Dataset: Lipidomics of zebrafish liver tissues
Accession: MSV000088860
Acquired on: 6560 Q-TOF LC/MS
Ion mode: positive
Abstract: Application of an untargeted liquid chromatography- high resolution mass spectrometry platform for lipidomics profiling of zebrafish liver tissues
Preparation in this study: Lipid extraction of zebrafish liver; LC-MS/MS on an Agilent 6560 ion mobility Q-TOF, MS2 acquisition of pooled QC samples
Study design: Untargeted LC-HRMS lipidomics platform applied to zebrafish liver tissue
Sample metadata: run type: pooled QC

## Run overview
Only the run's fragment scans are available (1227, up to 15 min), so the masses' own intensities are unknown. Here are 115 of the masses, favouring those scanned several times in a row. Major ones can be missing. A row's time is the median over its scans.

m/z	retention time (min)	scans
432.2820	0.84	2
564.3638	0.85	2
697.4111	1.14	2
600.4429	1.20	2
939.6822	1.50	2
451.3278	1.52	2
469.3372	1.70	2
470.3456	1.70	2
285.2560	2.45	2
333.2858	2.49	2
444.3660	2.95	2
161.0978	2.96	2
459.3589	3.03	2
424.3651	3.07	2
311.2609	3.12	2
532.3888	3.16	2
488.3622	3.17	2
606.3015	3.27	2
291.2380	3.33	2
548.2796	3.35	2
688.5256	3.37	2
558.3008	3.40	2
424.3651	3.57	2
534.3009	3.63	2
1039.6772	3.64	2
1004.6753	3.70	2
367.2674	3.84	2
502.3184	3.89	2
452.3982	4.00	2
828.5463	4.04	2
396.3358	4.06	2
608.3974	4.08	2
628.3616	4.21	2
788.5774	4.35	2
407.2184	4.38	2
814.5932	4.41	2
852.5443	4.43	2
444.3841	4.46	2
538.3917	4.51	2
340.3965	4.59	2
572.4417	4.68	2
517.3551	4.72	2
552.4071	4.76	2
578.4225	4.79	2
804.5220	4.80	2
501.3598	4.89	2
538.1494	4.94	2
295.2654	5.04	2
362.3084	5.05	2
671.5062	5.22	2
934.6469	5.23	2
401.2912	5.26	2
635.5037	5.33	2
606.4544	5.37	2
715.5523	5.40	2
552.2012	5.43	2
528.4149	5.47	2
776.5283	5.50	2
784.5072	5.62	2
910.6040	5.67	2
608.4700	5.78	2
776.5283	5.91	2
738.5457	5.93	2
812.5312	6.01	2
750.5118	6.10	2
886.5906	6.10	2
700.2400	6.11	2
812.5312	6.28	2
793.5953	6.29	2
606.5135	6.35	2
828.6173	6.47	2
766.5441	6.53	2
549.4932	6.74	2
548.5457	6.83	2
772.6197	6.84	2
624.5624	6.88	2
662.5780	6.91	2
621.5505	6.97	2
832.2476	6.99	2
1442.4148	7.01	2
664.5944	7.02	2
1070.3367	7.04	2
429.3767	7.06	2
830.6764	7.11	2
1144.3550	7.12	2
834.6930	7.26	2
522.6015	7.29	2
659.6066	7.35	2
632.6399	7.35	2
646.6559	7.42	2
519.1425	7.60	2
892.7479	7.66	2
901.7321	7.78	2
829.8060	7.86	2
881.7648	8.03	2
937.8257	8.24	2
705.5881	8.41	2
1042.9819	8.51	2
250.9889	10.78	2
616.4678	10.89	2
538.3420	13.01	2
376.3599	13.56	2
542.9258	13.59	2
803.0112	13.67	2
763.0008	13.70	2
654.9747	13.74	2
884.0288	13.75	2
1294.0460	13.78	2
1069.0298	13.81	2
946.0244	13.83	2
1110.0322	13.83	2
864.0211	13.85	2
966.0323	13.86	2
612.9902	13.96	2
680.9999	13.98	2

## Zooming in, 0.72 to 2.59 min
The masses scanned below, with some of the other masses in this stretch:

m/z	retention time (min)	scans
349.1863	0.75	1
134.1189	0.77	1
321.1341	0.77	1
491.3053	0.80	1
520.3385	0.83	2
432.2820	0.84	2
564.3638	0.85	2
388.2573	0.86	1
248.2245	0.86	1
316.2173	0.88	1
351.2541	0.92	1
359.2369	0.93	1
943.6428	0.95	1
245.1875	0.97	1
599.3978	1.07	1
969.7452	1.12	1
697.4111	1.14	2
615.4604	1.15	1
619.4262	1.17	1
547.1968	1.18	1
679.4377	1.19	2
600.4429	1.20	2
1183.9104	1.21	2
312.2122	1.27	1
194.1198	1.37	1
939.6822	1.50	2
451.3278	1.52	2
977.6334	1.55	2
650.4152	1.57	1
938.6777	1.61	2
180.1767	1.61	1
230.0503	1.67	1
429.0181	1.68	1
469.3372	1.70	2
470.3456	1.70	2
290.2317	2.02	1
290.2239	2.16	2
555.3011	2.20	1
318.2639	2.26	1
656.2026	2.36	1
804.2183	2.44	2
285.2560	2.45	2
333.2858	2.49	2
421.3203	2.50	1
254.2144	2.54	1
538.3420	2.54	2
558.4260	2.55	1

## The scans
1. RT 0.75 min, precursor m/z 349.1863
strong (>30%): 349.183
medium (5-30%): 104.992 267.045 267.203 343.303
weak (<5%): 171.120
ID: Tentative composition C14H30NaO8+. This ion alone may not settle the call.

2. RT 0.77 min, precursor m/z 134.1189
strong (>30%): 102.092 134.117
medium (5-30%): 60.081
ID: Ion C6H16NO2+, likely [M+H]+ of C6H15NO2; structure open. Confidence 0.96.
Peaks: 60.081 C3H10N+ (C3H6O2 lost); 102.092 C5H12NO+ (CH4O lost); 134.117 precursor

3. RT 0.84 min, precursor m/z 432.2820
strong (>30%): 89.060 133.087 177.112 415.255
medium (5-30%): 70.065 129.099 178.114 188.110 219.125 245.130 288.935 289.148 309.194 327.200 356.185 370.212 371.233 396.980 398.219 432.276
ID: Composition C18H42NO10+; not identified further. A better scan would help confirm this.

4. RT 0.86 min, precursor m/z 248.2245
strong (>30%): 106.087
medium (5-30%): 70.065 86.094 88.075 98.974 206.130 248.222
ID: Ion C13H30NO3+, likely [M+H]+ of C13H29NO3; structure open. Confidence 0.81.
Peaks: 70.065 C4H8N+; 88.075 C4H10NO+ (C9H20O2 lost); 106.087 C4H12NO2+ (C9H18O lost); 248.222 precursor

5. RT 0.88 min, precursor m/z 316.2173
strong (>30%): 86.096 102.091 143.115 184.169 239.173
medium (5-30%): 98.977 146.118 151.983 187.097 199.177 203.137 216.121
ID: Small ions: 86.096 C5H12N+. No confident formula. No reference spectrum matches.

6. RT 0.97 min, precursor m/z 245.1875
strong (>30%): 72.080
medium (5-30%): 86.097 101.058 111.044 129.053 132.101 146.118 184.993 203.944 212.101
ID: Ion C12H25N2O3+, likely [M+H]+ of C12H24N2O3; structure open. Confidence 0.92. Class: Carboxylic acids and derivatives.
Peaks: 72.080 C4H10N+ (C8H15NO3 lost); 86.097 C5H12N+ (C7H13NO3 lost); 111.044 C6H7O2+; 132.101 C6H14NO2+ (C6H11NO lost); 146.118 C7H16NO2+ (C5H9NO lost)

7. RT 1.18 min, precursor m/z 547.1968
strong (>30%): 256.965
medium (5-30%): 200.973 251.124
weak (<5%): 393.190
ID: Ranked ion formulas (unconfirmed): C22H37NaO12P+ 0.09. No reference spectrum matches.

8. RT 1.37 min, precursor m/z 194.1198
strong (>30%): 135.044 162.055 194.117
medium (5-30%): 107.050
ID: Composition C11H16NO2+; not identified further. Confidence 0.92.
Peaks: 107.050 C7H7O+ (C4H9NO lost); 135.044 C8H7O2+ (C3H9N lost); 194.117 precursor

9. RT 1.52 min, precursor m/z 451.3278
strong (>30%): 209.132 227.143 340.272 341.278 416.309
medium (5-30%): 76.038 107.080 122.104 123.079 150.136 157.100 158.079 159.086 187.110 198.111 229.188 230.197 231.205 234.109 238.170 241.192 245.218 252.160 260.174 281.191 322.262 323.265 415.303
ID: Losses from the precursor: 2 H2O to 415.303. Small ions: 76.038 C2H6NO2+. No confident formula. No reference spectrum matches.

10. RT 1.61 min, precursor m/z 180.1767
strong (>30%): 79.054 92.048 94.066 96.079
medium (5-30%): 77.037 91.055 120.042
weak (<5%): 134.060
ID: Tentative composition C12H22N+. A better scan would help confirm this.

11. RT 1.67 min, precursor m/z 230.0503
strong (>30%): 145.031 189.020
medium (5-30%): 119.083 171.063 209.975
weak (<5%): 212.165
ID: Ranked ion formulas (unconfirmed): C9H12NO4S+ 0.41. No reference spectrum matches.

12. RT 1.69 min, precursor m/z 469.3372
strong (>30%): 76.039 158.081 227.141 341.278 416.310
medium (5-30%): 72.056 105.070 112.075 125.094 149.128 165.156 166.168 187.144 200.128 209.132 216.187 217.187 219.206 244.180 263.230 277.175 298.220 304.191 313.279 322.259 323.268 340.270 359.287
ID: Small ions: 158.081 C7H12NO3+, 105.070 C8H9+, 76.039 C2H6NO2+. No confident formula. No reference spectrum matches.

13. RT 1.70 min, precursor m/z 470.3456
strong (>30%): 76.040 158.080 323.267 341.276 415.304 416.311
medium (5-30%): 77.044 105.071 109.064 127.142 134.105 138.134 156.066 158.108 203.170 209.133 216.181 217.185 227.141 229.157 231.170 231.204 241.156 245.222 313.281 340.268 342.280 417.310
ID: Losses from the precursor: 3 H2O to 416.311. Small ions: 156.066 C7H10NO3+, 105.071 C8H9+, 76.040 C2H6NO2+. No confident formula. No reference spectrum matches.

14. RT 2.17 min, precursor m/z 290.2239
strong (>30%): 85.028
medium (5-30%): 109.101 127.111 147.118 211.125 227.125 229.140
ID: Small ions: 109.101 C8H13+, 85.028 C4H5O2+. Ranked ion formulas (unconfirmed): C17H28N3O+ 0.22. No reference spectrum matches.

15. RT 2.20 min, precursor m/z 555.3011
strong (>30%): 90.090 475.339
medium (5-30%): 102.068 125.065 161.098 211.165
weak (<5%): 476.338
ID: Tentative composition C27H48NaO8S+. Confidence 0.57. Class: Steroids and steroid derivatives.
Peaks: 161.098 C8H17OS+; 475.339 C27H48NaO5+ (SO3 lost)
Ranked candidates for C27H48O8S [M+Na]+: 5b-Cyprinol sulfate, CC(CCCC(CO)COS(=O)(=O)O)C1CCC2C3C(O)CC4CC(O)CCC4(C)C3CC(O)C12C (0.19); something else (0.81)

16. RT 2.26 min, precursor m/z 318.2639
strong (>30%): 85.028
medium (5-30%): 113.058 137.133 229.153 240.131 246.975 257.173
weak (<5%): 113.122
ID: Small ions: 85.028 C4H5O2+. No confident formula. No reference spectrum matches.

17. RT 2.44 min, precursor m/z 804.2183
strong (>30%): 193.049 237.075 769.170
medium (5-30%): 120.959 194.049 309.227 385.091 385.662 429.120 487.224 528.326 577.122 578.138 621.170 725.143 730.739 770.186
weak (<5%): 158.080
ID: Tentative composition C40H38NO17+. Confidence 0.81.
Peaks: 158.080 C7H12NO3+; 193.049 C10H9O4+; 237.075 C12H13O5+; 385.091 C20H17O8+; 487.224 C34H31O3+; 577.122 C29H23NO12+•; 621.170 C28H31NO15+•; 770.186 C40H34O16+•
Ranked candidates for C40H34O17 [M+NH4]+: O=C(O)c1ccc(C(=O)OCCOC(=O)c2ccc(C(=O)OCCOC(=O)c3ccc(C(=O)OCCOC(=O)c4ccc(C(=O)OCCO)cc4)cc3)cc2)cc1 (0.14); something else (0.86)

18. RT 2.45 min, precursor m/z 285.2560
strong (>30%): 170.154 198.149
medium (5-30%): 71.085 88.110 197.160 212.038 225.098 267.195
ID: Tentatively N,N'-dipentylhexanediamide, CCCCCNC(=O)CCCCC(=O)NCCCCC (C16H32N2O2, [M+H]+). Confidence 0.57. Class: Fatty Acyls.
Peaks: 71.085 C5H11+; 170.154 C10H20NO+ (C6H13NO lost); 198.149 C11H20NO2+ (C5H13N lost)
Ranked candidates for C16H32N2O2 [M+H]+: N,N'-dipentylhexanediamide, CCCCCNC(=O)CCCCC(=O)NCCCCC (0.57); N,N'-bis(3-methylbutyl)hexanediamide, CC(C)CCNC(=O)CCCCC(=O)NCCC(C)C (0.06); something else (0.37)

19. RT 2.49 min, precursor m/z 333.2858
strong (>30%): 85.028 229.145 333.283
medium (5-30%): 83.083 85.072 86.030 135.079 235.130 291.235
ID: Losses from the precursor: C3H6 to 291.235. Small ions: 85.028 C4H5O2+. No confident formula. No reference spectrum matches.

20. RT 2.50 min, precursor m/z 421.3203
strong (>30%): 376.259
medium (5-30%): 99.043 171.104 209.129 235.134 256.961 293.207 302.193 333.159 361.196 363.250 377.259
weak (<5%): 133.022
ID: Tentative composition C23H41N4O3+. Confidence 0.83.
Peaks: 171.104 C12H13N+•; 209.129 C11H17N2O2+; 376.259 C21H34N3O3+ (C2H7N lost)

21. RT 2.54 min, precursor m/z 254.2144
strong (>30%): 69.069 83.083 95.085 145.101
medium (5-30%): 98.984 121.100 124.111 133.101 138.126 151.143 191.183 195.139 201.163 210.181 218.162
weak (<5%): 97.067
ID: Composition C15H28NO2+; not identified further.

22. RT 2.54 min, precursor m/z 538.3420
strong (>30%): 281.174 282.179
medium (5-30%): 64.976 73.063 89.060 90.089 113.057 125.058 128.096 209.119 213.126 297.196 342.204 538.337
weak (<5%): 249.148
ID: Composition C29H48NO8+; not identified further. A better scan would help confirm this.

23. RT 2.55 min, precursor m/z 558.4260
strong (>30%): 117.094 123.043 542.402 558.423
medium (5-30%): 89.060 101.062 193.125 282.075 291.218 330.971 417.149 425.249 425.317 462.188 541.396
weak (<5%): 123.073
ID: Losses from the precursor: NH3 to 541.396. Small ions: 89.060 C4H9O2+. No confident formula. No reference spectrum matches.

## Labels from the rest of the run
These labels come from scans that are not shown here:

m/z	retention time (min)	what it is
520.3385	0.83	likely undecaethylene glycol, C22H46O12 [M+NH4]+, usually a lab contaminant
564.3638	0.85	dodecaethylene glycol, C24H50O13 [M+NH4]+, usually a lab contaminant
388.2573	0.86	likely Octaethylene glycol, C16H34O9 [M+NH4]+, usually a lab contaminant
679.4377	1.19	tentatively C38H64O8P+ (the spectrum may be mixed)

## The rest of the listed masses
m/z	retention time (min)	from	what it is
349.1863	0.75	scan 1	tentatively C14H30NaO8+
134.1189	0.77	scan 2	probably C6H15NO2 [M+H]+
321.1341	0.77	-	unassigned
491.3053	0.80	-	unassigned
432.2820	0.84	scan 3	probably C18H42NO10+
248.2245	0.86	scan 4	probably C13H29NO3 [M+H]+
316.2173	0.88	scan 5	unassigned
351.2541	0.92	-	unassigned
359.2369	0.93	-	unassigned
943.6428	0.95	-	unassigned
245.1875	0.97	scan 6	probably C12H24N2O3 [M+H]+
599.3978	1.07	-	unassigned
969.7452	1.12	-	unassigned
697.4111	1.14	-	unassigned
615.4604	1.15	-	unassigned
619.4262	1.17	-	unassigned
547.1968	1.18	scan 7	unassigned
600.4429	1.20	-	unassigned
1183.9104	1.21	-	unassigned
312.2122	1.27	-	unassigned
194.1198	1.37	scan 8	C11H16NO2+
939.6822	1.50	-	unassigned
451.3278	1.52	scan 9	unassigned
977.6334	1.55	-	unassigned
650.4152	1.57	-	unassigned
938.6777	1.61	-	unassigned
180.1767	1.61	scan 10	tentatively C12H22N+
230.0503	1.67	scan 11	unassigned
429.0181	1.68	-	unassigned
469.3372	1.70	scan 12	unassigned
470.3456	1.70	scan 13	unassigned
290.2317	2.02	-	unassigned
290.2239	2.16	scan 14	unassigned
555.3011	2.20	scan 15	tentatively C27H48NaO8S+
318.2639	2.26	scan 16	unassigned
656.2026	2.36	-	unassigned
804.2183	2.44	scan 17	tentatively C40H38NO17+
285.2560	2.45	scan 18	tentatively N,N'-dipentylhexanediamide, C16H32N2O2 [M+H]+, usually a lab contaminant
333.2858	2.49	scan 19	unassigned
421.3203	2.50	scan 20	tentatively C23H41N4O3+
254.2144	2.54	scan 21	probably C15H28NO2+
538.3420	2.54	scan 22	probably C29H48NO8+
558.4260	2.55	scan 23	unassigned